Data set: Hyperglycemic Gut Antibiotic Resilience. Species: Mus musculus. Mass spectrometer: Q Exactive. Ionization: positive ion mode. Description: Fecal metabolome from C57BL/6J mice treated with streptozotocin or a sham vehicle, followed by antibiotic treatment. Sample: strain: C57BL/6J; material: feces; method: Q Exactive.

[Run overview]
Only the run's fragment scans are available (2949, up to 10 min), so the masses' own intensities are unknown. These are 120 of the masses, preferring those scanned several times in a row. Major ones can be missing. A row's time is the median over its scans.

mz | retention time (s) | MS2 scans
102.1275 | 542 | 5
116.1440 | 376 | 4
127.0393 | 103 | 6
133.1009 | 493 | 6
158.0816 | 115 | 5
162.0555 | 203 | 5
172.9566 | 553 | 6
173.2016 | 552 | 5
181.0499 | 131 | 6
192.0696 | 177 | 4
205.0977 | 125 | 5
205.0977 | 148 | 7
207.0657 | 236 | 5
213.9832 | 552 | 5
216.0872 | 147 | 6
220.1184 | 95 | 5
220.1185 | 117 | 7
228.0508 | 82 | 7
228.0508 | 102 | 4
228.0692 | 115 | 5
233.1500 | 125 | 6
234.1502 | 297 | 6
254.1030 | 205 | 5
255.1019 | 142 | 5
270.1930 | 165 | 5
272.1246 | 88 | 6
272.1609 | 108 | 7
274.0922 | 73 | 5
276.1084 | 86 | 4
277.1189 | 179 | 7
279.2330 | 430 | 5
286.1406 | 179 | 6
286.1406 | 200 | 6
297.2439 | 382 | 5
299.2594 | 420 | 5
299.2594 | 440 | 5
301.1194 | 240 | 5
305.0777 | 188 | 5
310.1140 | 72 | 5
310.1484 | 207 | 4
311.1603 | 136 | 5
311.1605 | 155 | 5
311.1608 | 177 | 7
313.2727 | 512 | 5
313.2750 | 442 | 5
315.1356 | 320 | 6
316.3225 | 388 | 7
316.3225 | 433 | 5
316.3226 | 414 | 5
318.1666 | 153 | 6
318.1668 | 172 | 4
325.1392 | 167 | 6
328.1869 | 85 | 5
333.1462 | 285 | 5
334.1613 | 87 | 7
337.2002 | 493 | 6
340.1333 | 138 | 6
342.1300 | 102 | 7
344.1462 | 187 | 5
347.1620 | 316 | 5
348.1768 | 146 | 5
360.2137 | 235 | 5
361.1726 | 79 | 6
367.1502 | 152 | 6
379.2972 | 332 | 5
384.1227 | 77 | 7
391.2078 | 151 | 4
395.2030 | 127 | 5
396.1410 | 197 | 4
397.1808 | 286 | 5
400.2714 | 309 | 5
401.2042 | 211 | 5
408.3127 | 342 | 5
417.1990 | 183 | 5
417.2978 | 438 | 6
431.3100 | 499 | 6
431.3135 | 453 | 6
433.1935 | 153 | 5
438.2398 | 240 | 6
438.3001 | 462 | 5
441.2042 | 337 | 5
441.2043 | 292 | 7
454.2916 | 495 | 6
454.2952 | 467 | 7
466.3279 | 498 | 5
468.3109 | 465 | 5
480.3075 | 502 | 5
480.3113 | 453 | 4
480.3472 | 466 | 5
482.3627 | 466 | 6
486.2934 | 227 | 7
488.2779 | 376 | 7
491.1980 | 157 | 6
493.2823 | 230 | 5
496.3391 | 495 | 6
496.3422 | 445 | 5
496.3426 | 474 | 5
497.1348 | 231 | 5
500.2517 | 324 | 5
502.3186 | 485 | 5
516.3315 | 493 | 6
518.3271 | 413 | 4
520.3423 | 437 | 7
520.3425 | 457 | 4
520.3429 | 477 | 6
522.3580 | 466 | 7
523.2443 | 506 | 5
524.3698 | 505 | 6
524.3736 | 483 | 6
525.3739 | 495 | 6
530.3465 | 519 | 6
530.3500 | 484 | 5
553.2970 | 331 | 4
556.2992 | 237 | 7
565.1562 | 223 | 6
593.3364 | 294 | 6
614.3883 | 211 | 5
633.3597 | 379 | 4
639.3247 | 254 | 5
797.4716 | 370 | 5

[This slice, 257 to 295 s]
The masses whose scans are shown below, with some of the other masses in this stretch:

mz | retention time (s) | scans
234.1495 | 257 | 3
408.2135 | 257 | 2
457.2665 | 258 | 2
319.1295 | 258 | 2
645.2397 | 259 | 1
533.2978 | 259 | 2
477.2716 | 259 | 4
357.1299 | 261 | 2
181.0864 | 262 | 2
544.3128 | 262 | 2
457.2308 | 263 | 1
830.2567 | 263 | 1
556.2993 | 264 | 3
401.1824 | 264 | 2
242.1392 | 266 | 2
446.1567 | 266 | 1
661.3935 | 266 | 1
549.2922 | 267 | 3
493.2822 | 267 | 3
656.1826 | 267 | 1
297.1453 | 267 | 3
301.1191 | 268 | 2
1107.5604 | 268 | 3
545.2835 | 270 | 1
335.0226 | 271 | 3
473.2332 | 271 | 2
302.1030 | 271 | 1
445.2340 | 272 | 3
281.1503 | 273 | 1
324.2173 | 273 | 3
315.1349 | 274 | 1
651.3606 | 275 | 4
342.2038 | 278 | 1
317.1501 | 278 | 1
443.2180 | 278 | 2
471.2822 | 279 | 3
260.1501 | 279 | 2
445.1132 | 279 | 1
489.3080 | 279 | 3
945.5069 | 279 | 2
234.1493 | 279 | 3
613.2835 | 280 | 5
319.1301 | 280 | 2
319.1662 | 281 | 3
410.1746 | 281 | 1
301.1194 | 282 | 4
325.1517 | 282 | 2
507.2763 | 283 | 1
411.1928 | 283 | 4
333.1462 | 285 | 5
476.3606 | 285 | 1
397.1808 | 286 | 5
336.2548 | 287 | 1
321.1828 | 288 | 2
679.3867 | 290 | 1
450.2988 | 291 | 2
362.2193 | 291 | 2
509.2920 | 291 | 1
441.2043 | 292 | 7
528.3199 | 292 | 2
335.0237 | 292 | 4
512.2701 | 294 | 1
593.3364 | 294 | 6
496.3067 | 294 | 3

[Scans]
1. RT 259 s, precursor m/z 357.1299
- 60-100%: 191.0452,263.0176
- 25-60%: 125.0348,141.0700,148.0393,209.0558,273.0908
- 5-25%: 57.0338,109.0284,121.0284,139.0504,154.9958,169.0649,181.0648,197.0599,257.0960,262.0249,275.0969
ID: Reads as calcium adduct ion (CaC13H25N4O3S+).

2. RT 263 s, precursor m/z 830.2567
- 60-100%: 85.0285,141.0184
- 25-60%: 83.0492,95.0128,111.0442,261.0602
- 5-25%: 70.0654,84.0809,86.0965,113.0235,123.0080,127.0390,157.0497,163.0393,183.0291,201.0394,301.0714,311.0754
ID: Ion C32H48NO24+, likely [M+NH4]+ of C32H44O24; structure open.

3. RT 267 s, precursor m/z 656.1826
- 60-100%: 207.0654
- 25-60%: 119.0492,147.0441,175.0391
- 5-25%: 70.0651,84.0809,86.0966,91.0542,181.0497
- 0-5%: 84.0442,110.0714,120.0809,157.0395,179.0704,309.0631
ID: Ion C28H34NO17+, likely [M+NH4]+ of C28H30O17; structure open. Likely class: Organooxygen compounds.

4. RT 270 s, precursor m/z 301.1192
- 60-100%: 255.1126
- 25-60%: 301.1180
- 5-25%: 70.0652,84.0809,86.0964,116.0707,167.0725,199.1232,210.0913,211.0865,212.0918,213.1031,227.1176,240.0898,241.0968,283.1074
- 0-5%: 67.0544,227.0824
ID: Ion C16H17N2O4+, likely [M+H]+ of C16H16N2O4; structure open.

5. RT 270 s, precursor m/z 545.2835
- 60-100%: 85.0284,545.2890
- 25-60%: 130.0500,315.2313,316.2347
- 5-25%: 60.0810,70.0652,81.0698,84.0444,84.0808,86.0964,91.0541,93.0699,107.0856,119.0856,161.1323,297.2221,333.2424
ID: Fragments with one fitting formula: 130.0500 C5H8NO3+, 107.0856 C8H11+, 85.0284 C4H5O2+, 84.0444 C4H6NO+, 60.0810 C3H10N+. Often a marker: 85.0284 (the acylcarnitine marker), 84.0444 (glutamate or glutamine fragment); isomers are possible. No confident formula. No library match.

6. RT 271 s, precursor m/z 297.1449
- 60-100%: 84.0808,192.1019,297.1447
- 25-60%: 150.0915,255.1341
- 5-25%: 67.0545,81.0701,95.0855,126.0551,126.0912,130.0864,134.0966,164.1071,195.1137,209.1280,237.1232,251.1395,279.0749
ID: The ion is C14H21N2O5+. Likely class: Carboxylic acids and derivatives.

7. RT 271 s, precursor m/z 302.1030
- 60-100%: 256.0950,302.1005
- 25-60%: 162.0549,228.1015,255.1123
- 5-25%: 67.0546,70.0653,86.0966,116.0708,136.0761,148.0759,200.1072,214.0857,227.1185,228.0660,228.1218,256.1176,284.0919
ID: Neutral losses: H2O to 284.0919, C2H2O3 to 228.1015. Fragments with one fitting formula: 116.0708 C5H10NO2+, 86.0966 C5H12N+, 70.0653 C4H8N+, 67.0546 C5H7+. Candidate ion formulas, none certain: C14H17NNaO5+ 0.14. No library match.

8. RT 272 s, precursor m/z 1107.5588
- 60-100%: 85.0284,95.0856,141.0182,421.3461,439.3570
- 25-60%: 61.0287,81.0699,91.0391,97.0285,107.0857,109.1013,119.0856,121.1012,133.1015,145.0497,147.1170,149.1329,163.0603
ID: Fragments with one fitting formula: 109.1013 C8H13+, 107.0857 C8H11+, 95.0856 C7H11+, 85.0284 C4H5O2+, 61.0287 C2H5O2+. No confident formula. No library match.

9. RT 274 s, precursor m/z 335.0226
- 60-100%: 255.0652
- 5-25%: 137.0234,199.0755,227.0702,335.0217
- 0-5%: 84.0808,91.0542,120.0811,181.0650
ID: Ion C15H11O7S+, likely [M+H]+ of C15H10O7S; structure open. Likely class: Isoflavonoids.
Candidates for C15H10O7S [M+H]+, with the chance of each: [3-(4-hydroxyphenyl)-4-oxochromen-7-yl] hydrogen sulfate, O=c1c(-c2ccc(O)cc2)coc2cc(OS(=O)(=O)O)ccc12: 19%; Daidzein 4'-sulfate, O=c1c(-c2ccc(OS(=O)(=O)O)cc2)coc2cc(O)ccc12: 12%; something else: 69%

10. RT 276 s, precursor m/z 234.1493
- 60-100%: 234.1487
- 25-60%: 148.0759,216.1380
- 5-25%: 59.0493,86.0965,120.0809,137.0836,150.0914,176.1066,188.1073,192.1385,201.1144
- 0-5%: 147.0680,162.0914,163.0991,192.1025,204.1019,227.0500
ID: The ion is C14H20NO2+.

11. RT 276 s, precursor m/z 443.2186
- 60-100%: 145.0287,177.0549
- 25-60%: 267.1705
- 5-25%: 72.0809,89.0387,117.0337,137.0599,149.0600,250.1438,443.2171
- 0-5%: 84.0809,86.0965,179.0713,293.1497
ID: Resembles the [M+H]+ spectrum of Diferuloyl putrescine (COc1cc(C=CC(=O)NCCCCNC(=O)C=Cc2ccc(O)c(OC)c2)ccc1O, m/z 441.2020); the precursor differs by +H2. Likely C24H30N2O6, observed as [M+H]+. The scaffold is a hypothesis.

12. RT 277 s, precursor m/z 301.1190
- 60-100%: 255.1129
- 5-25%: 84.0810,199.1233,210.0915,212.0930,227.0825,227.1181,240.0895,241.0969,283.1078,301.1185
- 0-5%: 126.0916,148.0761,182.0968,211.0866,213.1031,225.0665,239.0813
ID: The ion is C16H17N2O4+.

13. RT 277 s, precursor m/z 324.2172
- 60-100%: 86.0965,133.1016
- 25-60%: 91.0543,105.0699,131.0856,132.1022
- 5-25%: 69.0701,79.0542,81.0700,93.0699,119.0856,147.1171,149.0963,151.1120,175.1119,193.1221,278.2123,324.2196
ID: [M+H]+ of C18H29NO4. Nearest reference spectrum JA-L-Ile, CCC=CCC1C(=O)CCC1CC(=O)NC(C(=O)O)C(C)CC; the fit is partial, so an isomer is as likely. Compound class: Organic acids and derivatives / Carboxylic acids and derivatives.

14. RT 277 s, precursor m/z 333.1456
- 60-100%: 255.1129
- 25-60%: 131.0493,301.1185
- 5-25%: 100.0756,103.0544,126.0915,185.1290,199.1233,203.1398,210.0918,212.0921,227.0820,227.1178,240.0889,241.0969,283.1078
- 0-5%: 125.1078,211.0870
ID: Ion C17H21N2O5+, likely [M+H]+ of C17H20N2O5; structure open.

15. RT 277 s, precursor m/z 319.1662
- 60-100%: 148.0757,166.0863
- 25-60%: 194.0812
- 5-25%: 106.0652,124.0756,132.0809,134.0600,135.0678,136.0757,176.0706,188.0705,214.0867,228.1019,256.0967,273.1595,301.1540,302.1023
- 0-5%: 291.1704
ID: Ion C17H23N2O4+, likely [M+H]+ of C17H22N2O4; structure open.

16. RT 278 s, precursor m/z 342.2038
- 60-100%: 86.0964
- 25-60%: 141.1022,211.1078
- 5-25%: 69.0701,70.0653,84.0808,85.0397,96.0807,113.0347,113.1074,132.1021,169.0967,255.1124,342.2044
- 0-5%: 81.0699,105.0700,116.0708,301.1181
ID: Best ion formula, uncertain: C16H28N3O5+.

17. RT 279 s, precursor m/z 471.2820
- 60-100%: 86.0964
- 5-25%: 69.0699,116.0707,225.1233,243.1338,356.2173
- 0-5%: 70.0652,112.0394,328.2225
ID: Ion C22H39N4O7+, likely [M+H]+ of C22H38N4O7; structure open.

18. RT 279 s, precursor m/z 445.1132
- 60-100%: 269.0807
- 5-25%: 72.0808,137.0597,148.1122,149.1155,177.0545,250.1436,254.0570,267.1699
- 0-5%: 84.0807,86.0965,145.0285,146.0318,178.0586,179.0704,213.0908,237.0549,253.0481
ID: Neutral losses: C6H8O6 to 269.0807. Best ion formula, uncertain: C22H21O10+.
Candidates for C22H20O10 [M+H]+, with the chance of each: Formononetin 7-O-glucuronide, COc1ccc(-c2coc3cc(OC4OC(C(=O)O)C(O)C(O)C4O)ccc3c2=O)cc1: 32%; COc1cc2c(=O)c(-c3ccccc3)coc2cc1OC1OC(C(=O)O)C(O)C(O)C1O: 4%; something else: 64%

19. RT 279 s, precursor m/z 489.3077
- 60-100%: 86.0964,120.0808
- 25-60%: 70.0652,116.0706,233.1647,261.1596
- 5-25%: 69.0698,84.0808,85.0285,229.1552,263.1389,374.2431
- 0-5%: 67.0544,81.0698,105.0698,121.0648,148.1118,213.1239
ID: Ion C26H41N4O5+, likely [M+H]+ of C26H40N4O5; structure open. Likely class: Polypeptides.
Candidates for C26H40N4O5 [M+H]+, with the chance of each: CCC(C)C(N)C(=O)NC(Cc1ccccc1)C(=O)NC(C(=O)N1CCCC1C(=O)O)C(C)CC (in silico): 9%; CCC(C)C(N)C(=O)NC(Cc1ccccc1)C(=O)NC(CC(C)C)C(=O)N1CCCC1C(=O)O (in silico): 3%; CCC(C)C(NC(=O)C(Cc1ccccc1)NC(=O)C(N)CC(C)C)C(=O)N1CCCC1C(=O)O (in silico): 3%; something else: 85%

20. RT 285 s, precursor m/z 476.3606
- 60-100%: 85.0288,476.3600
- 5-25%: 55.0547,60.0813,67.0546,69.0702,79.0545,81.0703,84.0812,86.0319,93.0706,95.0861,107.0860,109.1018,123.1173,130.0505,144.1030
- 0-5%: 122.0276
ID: A weak lead: CAR 18:0;O3, C25H49NO7, [M+H]+.

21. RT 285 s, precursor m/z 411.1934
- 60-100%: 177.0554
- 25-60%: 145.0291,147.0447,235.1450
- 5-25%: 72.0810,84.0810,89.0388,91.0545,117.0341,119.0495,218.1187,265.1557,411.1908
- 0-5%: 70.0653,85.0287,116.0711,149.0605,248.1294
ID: Likely COc1cc(C=CC(=O)NCCCCNC(=O)C=Cc2ccc(O)cc2)ccc1O (C23H26N2O5, [M+H]+). Likely class: Cinnamic acids and derivatives.
Candidates for C23H26N2O5 [M+H]+, with the chance of each: COc1cc(C=CC(=O)NCCCCNC(=O)C=Cc2ccc(O)cc2)ccc1O: 72%; Coumaroyl feruloylputrescine, COc1cc(C=CC(=O)N(CCCCN)C(=O)C=Cc2ccc(O)cc2)ccc1O: 4%; something else: 24%

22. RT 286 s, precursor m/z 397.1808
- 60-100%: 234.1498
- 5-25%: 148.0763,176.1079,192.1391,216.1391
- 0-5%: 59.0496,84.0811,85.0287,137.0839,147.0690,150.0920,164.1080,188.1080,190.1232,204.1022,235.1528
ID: Best ion formula, uncertain: C19H29N2O5S+.

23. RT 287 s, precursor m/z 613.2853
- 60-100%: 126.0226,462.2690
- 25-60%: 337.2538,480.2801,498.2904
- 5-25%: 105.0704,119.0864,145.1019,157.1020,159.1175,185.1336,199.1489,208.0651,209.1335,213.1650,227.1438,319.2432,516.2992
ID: [M+NH4]+ of C26H45NO10S2; a weak lead is 3-Sulfocholyltaurine, CC(CCC(=O)NCCS(=O)(=O)O)C1CCC2C3C(O)CC4CC(OS(=O)(=O)O)CCC4(C)C3CC(O)C12C or something close to it. Likely class: Steroids and steroid derivatives.
Candidates for C26H45NO10S2 [M+NH4]+, with the chance of each: 3-Sulfocholyltaurine, CC(CCC(=O)NCCS(=O)(=O)O)C1CCC2C3C(O)CC4CC(OS(=O)(=O)O)CCC4(C)C3CC(O)C12C: 26%; CC(CCC(=O)NCCS(=O)(=O)O)C1CCC2C3C(OS(=O)(=O)O)CC4CC(O)CCC4(C)C3CC(O)C12C: 16%; something else: 58%

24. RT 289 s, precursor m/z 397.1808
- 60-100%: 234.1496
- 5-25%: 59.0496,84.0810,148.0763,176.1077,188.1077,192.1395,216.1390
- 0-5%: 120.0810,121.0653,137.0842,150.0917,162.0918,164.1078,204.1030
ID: Best ion formula, uncertain: C19H29N2O5S+.

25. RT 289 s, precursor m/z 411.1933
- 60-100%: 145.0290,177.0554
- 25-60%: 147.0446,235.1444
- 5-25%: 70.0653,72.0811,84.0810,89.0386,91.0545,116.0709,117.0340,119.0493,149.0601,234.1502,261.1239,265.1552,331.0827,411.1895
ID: Likely COc1cc(C=CC(=O)NCCCCNC(=O)C=Cc2ccc(O)cc2)ccc1O (C23H26N2O5, [M+H]+). Likely class: Cinnamic acids and derivatives.
Candidates for C23H26N2O5 [M+H]+, with the chance of each: COc1cc(C=CC(=O)NCCCCNC(=O)C=Cc2ccc(O)cc2)ccc1O: 72%; Coumaroyl feruloylputrescine, COc1cc(C=CC(=O)N(CCCCN)C(=O)C=Cc2ccc(O)cc2)ccc1O: 4%; something else: 24%

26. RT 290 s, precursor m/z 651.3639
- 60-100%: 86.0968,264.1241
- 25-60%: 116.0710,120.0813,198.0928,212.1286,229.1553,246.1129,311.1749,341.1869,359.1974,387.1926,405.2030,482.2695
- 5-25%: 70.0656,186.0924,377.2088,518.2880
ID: Ion C32H51N4O10+, likely [M+H]+ of C32H50N4O10; structure open.

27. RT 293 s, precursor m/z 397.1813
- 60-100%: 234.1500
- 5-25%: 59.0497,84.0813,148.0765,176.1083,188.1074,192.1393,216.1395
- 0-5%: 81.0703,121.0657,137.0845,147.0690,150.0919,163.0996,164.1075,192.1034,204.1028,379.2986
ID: Best ion formula, uncertain: C19H29N2O5S+.

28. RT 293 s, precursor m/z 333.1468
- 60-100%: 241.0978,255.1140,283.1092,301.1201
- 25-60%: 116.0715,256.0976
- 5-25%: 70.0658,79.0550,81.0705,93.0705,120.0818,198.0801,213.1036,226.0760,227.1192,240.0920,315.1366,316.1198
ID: Neutral losses: NH3 to 316.1198, H2O to 315.1366, CH4O to 301.1201. Best ion formula, uncertain: C17H21N2O5+.
Candidates for C17H20N2O5 [M+H]+, with the chance of each: COC(=O)CCCCc1ncc(C(=O)O)n1-c1ccccc1OC: 7%; COC(=O)C1C(c2ccc(OC)cc2)c2c([nH][nH]c2=O)CC1(C)O: 6%; something else: 87%

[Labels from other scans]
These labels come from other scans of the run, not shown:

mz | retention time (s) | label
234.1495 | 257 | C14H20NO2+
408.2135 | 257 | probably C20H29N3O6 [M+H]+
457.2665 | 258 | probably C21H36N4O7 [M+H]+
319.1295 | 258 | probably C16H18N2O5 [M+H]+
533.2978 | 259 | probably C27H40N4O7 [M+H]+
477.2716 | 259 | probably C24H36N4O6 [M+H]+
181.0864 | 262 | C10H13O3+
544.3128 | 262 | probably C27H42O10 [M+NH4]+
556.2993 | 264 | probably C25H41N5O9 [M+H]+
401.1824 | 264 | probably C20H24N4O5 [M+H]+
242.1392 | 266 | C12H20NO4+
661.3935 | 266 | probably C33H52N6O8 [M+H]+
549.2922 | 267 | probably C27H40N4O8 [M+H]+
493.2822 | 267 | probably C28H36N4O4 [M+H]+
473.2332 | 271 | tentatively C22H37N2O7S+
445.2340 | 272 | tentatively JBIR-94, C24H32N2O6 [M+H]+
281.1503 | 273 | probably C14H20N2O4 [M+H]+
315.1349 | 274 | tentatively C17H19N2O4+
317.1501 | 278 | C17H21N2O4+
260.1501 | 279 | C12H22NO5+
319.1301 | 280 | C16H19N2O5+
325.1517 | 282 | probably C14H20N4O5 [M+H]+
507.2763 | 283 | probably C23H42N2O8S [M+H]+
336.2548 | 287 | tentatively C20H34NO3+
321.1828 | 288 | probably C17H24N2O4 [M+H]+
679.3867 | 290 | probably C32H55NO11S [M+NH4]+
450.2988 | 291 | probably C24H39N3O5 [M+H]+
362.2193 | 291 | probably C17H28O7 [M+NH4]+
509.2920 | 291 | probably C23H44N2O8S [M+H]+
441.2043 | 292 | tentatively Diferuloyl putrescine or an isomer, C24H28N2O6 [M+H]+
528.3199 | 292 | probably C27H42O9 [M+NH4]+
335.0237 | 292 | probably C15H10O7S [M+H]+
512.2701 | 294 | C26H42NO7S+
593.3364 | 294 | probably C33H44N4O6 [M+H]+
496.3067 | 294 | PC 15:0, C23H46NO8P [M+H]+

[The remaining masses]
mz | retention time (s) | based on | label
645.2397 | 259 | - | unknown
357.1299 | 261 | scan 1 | probably a calcium adduct ion
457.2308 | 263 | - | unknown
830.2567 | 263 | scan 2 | probably C32H44O24 [M+NH4]+
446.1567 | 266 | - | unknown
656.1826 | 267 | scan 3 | probably C28H30O17 [M+NH4]+
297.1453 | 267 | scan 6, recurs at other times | C14H21N2O5+ (perhaps background, or a peak's tail)
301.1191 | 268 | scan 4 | probably C16H16N2O4 [M+H]+
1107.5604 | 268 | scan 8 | unknown
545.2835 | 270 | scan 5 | unknown
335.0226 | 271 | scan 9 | probably C15H10O7S [M+H]+
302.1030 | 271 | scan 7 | unknown
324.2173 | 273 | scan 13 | tentatively JA-L-Ile or an isomer, C18H29NO4 [M+H]+
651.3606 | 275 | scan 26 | probably C32H50N4O10 [M+H]+
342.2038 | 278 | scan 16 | tentatively C16H28N3O5+
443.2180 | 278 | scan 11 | probably C24H30N2O6 [M+H]+
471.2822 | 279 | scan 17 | probably C22H38N4O7 [M+H]+
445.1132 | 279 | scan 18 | tentatively C22H21O10+
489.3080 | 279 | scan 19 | probably C26H40N4O5 [M+H]+
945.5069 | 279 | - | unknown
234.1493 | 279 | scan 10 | C14H20NO2+
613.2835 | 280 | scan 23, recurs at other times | tentatively 3-Sulfocholyltaurine or an isomer, C26H45NO10S2 [M+NH4]+ (perhaps background, or a peak's tail)
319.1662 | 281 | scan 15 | probably C17H22N2O4 [M+H]+
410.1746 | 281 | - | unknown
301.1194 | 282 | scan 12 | C16H17N2O4+
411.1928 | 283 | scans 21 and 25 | likely COc1cc(C=CC(=O)NCCCCNC(=O)C=Cc2ccc(O)cc2)ccc1O, C23H26N2O5 [M+H]+
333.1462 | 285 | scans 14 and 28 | probably C17H20N2O5 [M+H]+
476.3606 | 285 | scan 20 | tentatively CAR 18:0;O3, C25H49NO7 [M+H]+
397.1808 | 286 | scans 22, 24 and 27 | tentatively C19H29N2O5S+